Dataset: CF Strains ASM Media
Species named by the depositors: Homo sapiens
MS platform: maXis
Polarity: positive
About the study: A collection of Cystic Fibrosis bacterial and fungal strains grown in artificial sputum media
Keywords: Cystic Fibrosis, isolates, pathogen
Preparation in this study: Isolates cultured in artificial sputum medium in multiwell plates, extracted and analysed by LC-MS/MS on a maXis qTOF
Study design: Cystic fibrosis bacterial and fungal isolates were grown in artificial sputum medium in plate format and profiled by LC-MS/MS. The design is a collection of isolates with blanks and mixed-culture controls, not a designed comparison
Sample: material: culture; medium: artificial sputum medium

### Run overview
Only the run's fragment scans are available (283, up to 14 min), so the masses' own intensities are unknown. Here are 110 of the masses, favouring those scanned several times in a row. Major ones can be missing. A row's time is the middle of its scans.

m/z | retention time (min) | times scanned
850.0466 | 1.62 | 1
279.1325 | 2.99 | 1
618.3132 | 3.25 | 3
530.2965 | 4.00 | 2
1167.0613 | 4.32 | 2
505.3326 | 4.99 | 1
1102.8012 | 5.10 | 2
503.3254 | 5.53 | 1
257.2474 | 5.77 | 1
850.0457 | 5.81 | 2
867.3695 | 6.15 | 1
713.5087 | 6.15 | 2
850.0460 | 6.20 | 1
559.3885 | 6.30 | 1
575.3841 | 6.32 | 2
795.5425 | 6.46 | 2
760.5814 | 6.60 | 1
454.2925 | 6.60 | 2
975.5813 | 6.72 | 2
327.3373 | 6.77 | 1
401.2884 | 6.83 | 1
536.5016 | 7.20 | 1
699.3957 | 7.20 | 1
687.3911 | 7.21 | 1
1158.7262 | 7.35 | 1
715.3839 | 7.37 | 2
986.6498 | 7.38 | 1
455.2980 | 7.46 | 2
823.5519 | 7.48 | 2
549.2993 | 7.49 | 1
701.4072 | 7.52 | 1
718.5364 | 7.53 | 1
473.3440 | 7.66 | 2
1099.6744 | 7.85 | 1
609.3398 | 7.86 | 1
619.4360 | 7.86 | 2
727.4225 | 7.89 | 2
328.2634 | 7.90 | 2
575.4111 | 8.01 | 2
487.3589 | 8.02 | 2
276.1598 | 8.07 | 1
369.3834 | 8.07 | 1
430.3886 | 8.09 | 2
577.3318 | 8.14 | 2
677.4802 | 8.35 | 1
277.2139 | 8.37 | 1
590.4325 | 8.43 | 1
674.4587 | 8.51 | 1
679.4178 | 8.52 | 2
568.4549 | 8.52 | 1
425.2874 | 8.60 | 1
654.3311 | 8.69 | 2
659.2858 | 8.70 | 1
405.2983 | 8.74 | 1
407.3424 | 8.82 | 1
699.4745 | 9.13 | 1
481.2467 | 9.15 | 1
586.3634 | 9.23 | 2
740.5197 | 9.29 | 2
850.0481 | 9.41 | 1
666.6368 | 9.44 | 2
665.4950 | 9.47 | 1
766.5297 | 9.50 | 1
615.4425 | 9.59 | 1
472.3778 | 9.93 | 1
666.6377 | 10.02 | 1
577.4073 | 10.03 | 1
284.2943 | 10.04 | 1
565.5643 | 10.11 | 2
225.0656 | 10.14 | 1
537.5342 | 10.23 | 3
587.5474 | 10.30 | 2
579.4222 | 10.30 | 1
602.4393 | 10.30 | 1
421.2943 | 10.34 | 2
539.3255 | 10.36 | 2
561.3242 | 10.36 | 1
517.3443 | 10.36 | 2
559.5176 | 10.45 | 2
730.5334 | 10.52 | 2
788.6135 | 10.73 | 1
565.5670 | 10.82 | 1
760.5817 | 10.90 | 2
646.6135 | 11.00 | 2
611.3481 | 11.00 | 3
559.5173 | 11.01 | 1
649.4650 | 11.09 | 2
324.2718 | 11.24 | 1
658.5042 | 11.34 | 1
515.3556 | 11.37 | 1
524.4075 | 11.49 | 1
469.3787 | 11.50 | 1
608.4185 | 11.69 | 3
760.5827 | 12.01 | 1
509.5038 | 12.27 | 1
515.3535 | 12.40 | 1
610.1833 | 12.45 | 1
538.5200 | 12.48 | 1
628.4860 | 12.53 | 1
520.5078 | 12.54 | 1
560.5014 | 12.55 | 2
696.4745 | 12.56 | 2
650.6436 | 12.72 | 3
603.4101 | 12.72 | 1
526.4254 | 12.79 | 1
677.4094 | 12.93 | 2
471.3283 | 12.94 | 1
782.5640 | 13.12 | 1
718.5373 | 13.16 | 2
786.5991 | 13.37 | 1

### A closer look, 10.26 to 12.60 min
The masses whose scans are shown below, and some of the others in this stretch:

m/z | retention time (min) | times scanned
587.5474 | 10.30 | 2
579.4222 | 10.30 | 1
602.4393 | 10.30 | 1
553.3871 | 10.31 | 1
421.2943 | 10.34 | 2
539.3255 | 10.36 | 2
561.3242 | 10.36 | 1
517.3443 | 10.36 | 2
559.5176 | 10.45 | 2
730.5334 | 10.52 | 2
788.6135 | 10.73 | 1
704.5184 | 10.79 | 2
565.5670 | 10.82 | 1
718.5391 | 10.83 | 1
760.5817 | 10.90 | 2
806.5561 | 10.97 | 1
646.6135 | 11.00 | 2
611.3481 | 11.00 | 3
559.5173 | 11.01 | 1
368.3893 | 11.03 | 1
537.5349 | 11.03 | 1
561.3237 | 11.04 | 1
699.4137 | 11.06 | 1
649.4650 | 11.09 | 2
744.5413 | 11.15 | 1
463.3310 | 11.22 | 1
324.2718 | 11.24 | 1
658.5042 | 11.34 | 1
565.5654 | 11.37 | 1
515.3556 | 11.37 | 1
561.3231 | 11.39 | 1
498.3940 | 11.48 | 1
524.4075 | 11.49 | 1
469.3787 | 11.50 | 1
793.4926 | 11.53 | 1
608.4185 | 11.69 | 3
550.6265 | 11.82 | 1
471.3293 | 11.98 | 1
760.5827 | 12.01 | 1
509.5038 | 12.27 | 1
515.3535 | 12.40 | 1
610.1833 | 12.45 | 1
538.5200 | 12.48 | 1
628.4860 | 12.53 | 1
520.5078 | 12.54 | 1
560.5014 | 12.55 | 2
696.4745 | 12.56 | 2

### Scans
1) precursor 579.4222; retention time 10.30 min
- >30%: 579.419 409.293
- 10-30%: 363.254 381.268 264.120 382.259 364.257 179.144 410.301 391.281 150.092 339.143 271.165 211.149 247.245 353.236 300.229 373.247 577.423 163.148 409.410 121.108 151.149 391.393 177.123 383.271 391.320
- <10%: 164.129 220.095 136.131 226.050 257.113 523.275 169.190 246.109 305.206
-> Low-mass fragments fit 151.149 C11H19+, 150.092 C9H12NO+. No formula scored well. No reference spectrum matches.

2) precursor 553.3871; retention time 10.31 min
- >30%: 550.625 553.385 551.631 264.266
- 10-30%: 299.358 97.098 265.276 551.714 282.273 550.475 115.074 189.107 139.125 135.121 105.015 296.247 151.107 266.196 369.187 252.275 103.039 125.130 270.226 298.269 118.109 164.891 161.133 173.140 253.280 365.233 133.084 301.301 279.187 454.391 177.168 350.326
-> Ion formula probably C30H53N2O7+. The call may need more than this one scan.

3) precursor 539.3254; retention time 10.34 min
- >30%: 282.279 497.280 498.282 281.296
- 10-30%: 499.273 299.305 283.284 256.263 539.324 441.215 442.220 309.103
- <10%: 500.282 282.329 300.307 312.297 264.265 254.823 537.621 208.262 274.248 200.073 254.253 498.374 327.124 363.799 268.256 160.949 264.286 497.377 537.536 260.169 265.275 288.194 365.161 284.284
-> Ion formula probably C31H49NaO4P+. Another ion of the same compound would help confirm this. Much of the strong signal is not assigned to this ion.

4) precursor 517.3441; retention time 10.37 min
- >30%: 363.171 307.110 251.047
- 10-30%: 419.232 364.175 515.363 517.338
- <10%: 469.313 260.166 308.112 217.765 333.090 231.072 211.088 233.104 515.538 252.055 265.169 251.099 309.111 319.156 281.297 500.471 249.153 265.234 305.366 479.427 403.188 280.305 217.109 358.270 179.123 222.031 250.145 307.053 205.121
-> Ion C31H50O4P+, likely [M+H]+ of C31H49O4P; structure open. Confidence 0.87.
Possible structures for C31H49O4P [M+H]+ (probability):
CC(C)OP(=O)(Oc1ccc(C(C)(C)C)cc1C(C)(C)C)Oc1ccc(C(C)(C)C)cc1C(C)(C)C (in silico) 0.14
CCCOP(=O)(Oc1ccc(C(C)(C)C)cc1C(C)(C)C)Oc1ccc(C(C)(C)C)cc1C(C)(C)C (in silico) 0.06
not listed 0.80
Peaks:
419.232 C24H36O4P+ (loss of C7H14)
363.171 C20H28O4P+ (loss of C11H22)
307.110 C16H20O4P+

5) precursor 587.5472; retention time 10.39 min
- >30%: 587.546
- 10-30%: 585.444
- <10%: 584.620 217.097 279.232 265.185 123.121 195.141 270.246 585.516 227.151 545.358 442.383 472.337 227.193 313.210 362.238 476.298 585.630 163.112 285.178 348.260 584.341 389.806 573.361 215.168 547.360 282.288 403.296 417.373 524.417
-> Composition C36H72N2NaO2+; not identified further. Another ion of the same compound would help confirm this.

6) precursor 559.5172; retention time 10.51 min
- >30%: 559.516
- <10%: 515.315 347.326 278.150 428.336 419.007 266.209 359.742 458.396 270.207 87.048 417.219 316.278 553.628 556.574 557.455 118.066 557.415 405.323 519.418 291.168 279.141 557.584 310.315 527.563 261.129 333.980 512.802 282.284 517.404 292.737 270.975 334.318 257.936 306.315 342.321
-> Ion formula probably C34H68N2NaO2+. Another ion of the same compound would help confirm this.

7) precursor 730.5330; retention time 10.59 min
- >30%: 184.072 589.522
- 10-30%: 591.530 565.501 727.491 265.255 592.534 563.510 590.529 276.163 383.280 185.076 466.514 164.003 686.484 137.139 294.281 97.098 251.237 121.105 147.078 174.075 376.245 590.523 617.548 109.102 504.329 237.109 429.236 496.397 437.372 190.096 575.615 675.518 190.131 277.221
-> Ion formula probably C40H77NO8P+. This scan alone may not settle the call. Confidence 0.74.
Peaks:
590.529 C34H73NO4P+ (loss of C6H4O4)
589.522 C38H69O4+ (loss of C2H8NO4P)
565.501 C39H65O2+
496.397 C29H54NO5+
437.372 C24H54O4P+
383.280 C22H39O5+
294.281 C19H36NO+
265.255 C18H33O+
251.237 C17H31O+
184.072 C5H15NO4P+
174.075 C7H12NO4+
109.102 C8H13+

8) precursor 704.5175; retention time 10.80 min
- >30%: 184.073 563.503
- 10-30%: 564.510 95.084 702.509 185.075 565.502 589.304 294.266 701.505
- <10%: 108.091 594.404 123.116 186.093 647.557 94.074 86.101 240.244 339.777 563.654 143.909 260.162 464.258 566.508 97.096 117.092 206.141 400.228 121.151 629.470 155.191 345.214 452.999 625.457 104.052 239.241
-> Ion formula probably C38H75NO8P+. Confidence 0.74. Class: Glycerophospholipids.
Peaks:
625.457 C36H66O6P+
564.510 C32H71NO4P+ (loss of C6H4O4)
563.503 C36H67O4+ (loss of C2H8NO4P)
184.073 C5H15NO4P+
123.116 C9H15+
117.092 C6H13O2+

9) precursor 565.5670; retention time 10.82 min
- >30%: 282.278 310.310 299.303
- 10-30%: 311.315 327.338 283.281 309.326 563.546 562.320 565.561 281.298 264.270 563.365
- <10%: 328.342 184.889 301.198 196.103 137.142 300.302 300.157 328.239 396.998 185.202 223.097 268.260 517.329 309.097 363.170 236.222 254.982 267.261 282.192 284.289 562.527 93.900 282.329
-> Ion C36H73N2O2+, likely [M+H]+ of C36H72N2O2; structure open. Confidence 0.70.
Possible structures for C36H72N2O2 [M+H]+ (probability):
N-[2-(hexadecanoylamino)ethyl]octadecanamide, CCCCCCCCCCCCCCCCCC(=O)NCCNC(=O)CCCCCCCCCCCCCCC 0.26
N-[4-(hexadecanoylamino)butyl]hexadecanamide, CCCCCCCCCCCCCCCC(=O)NCCCCNC(=O)CCCCCCCCCCCCCCC 0.15
not listed 0.59
Peaks:
565.561 precursor
327.338 C20H43N2O+
310.310 C20H40NO+
309.326 C20H41N2+
282.278 C18H36NO+
264.270 C18H34N+
185.202 C11H25N2+

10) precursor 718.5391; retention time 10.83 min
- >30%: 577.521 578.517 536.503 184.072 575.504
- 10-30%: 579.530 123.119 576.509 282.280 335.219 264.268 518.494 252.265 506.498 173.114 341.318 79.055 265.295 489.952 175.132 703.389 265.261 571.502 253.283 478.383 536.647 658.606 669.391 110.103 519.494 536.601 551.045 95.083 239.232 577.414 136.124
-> Ion formula probably C39H77NO8P+. Confidence 0.86. Class: Glycerophospholipids.
Peaks:
578.517 C36H68NO4+ (loss of C3H9O4P)
577.521 C37H69O4+ (loss of C2H8NO4P)
576.509 C33H71NO4P+ (loss of C6H6O4)
575.504 C37H67O4+
536.503 C34H66NO3+ (loss of C5H11O5P)
518.494 C34H64NO2+
341.318 C25H41+
282.280 C18H36NO+
264.268 C18H34N+
184.072 C5H15NO4P+
175.132 C9H19O3+
79.055 C6H7+

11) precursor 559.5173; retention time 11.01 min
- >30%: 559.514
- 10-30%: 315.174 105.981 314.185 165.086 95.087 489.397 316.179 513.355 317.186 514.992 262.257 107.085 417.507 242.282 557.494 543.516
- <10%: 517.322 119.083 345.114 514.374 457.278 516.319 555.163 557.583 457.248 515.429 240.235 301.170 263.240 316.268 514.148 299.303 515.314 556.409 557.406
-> Ion formula probably C34H68N2NaO2+. Another ion of the same compound would help confirm this.

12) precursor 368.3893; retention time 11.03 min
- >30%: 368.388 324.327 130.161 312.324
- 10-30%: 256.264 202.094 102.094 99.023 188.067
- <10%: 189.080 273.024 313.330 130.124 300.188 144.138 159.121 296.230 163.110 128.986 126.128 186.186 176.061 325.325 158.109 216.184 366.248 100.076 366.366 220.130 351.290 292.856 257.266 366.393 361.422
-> Ion C24H50NO+, likely [M+H]+ of C24H49NO; structure open.

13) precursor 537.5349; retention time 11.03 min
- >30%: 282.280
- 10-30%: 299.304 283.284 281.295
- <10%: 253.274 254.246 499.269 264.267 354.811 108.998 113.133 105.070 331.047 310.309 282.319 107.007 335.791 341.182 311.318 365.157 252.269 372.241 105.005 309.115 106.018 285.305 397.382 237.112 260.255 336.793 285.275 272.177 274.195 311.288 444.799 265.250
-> Ion formula probably C34H69N2O2+. Confidence 0.57.
Possible structures for C34H68N2O2 [M+H]+ (probability):
N-[2-(hexadecanoylamino)ethyl]hexadecanamide, CCCCCCCCCCCCCCCC(=O)NCCNC(=O)CCCCCCCCCCCCCCC 0.38
not listed 0.62
Peaks:
397.382 C24H49N2O2+ (loss of C10H20)
310.309 C20H40NO+
299.304 C18H39N2O+
282.280 C18H36NO+
281.295 C18H37N2+
264.267 C18H34N+
252.269 C17H34N+
113.133 C8H17+
105.070 C8H9+

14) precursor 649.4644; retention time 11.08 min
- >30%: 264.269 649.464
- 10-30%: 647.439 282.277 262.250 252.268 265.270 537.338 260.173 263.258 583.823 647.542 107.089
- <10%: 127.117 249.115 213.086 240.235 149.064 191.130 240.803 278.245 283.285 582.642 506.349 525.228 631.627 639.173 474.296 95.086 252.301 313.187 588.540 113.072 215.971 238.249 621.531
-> Low-mass fragments fit 113.072 C5H9N2O+, 95.086 C7H11+. No formula scored well. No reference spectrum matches.

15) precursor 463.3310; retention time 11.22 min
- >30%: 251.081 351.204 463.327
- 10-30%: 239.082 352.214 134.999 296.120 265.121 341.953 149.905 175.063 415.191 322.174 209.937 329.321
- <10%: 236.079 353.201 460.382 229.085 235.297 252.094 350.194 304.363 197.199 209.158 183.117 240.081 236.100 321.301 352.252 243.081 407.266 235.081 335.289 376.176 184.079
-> Ion formula probably C30H43N2O2+. Confidence 0.57.
Possible structures for C30H42N2O2 [M+H]+ (probability):
1,4-bis(2-ethylhexylamino)anthracene-9,10-dione, CCCCC(CC)CNc1ccc(NCC(CC)CCCC)c2c1C(=O)c1ccccc1C2=O 0.10
1,4-bis(octylamino)anthracene-9,10-dione, CCCCCCCCNc1ccc(NCCCCCCCC)c2c1C(=O)c1ccccc1C2=O 0.05
1-(2-ethylhexylamino)-4-(octylamino)anthracene-9,10-dione, CCCCCCCCNc1ccc(NCC(CC)CCCC)c2c1C(=O)c1ccccc1C2=O 0.04
1,5-bis(octylamino)anthracene-9,10-dione, CCCCCCCCNc1cccc2c1C(=O)c1cccc(NCCCCCCCC)c1C2=O 0.03
not listed 0.78
Peaks:
463.327 precursor
407.266 C26H35N2O2+ (loss of C4H8)
351.204 C22H27N2O2+ (loss of C8H16)
265.121 C18H17O2+ (loss of C12H26N2)
251.081 C15H11N2O2+
243.081 C18H11O+
240.081 C18H10N+
239.082 C14H11N2O2+
183.117 C14H15+

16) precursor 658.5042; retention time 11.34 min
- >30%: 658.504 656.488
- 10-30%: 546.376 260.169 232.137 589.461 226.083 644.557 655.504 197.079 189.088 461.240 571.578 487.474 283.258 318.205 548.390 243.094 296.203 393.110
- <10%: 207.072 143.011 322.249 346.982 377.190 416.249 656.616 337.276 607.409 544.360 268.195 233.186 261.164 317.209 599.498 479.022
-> Ion formula probably C38H69NNaO6+. Another ion of the same compound would help confirm this.

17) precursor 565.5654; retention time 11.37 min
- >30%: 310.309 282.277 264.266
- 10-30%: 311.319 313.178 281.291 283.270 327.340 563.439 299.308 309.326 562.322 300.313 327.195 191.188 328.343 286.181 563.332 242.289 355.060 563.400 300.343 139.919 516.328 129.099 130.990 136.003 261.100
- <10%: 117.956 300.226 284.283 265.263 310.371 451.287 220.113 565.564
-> Ion formula probably C36H73N2O2+.

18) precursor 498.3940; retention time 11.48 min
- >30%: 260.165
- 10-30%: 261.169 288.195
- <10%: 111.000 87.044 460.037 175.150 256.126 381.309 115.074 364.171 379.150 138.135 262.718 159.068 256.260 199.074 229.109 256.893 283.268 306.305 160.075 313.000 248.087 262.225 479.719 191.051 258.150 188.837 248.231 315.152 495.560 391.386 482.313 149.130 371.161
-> Ion formula probably C32H52NO3+. Confidence 0.80.
Peaks:
288.195 C18H26NO2+
260.165 C16H22NO2+
258.150 C16H20NO2+
199.074 C13H11O2+
175.150 C13H19+
160.075 C10H10NO+
115.074 C6H11O2+
87.044 C4H7O2+

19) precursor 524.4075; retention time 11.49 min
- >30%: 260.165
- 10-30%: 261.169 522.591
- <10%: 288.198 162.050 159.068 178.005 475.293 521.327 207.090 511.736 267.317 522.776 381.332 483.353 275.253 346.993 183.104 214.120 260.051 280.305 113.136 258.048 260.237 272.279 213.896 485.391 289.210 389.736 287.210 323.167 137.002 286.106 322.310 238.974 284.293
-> Ion formula probably C27H59NO6P+.

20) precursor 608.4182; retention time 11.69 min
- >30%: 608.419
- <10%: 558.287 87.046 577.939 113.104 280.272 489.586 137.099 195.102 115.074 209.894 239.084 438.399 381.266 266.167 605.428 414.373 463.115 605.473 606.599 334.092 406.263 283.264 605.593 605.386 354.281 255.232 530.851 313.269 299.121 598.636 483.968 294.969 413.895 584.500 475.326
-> Ion formula probably C38H55N3NaO2+. Another ion of the same compound would help confirm this.

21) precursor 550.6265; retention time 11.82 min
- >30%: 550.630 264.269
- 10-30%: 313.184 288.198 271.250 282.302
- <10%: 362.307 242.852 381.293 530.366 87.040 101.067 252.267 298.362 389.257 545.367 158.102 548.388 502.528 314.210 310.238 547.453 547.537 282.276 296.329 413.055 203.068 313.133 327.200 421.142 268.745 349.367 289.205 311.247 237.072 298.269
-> Ion formula probably C38H80N+. This scan alone may not settle the call.

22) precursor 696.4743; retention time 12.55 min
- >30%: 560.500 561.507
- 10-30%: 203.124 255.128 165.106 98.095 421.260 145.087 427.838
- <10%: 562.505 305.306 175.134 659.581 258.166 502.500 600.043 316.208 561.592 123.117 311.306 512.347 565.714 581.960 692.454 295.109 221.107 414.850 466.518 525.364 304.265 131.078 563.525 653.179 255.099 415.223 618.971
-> Low-mass fragments fit 123.117 C9H15+, 98.095 C6H12N+. No formula scored well. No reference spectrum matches.

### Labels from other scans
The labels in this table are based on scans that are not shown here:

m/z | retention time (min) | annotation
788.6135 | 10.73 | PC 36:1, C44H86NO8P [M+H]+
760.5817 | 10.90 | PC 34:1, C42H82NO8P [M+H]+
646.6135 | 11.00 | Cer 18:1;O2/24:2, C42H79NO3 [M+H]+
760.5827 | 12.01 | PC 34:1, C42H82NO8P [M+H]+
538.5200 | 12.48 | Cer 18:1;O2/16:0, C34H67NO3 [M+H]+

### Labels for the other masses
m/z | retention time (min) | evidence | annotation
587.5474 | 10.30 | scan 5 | probably C36H72N2NaO2+
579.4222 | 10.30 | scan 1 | unknown
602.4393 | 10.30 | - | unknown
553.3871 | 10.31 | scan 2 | tentatively C30H53N2O7+
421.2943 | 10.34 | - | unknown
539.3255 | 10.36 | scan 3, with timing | probably [M+Na]+ of the molecule that gives 517.3443 (C31H49O4P)
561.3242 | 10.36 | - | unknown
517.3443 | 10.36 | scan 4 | probably C31H49O4P [M+H]+
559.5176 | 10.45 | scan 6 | tentatively C34H68N2NaO2+
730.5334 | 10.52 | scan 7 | tentatively C40H77NO8P+
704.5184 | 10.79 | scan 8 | tentatively C38H75NO8P+
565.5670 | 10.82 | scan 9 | probably C36H72N2O2 [M+H]+
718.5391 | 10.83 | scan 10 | tentatively C39H77NO8P+
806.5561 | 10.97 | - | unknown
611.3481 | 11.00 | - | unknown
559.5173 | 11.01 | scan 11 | tentatively C34H68N2NaO2+
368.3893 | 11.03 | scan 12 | probably C24H49NO [M+H]+
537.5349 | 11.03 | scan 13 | tentatively C34H69N2O2+
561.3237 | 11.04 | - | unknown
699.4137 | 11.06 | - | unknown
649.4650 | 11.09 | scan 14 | unknown
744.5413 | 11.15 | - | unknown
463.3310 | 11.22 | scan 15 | tentatively C30H43N2O2+
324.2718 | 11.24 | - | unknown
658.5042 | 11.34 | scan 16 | tentatively C38H69NNaO6+
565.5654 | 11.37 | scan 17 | tentatively C36H73N2O2+
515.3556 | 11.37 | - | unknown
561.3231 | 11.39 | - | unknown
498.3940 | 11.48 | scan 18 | tentatively C32H52NO3+
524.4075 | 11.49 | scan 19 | tentatively C27H59NO6P+
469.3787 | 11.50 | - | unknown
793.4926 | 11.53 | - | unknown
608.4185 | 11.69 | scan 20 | tentatively C38H55N3NaO2+
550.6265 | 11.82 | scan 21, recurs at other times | tentatively C38H80N+ (perhaps background, or a peak's tail)
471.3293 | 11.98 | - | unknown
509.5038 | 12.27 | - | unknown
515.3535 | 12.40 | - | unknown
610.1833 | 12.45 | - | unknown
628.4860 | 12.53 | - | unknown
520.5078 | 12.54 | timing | probably [M+H-H2O]+ of the molecule that gives 538.5200 (Cer 18:1;O2/16:0)
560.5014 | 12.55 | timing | probably [M+Na]+ of the molecule that gives 538.5200 (Cer 18:1;O2/16:0)
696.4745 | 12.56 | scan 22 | unknown

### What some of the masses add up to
- At 10.36 min, 2 masses probably come from one molecule, C31H49O4P: 517.3443 [M+H]+ and 539.3255 [M+Na]+.
- At 12.48 min, 3 masses probably come from one molecule, Cer 18:1;O2/16:0 (C34H67NO3): 538.5200 [M+H]+, 560.5014 [M+Na]+ and 520.5078 [M+H-H2O]+.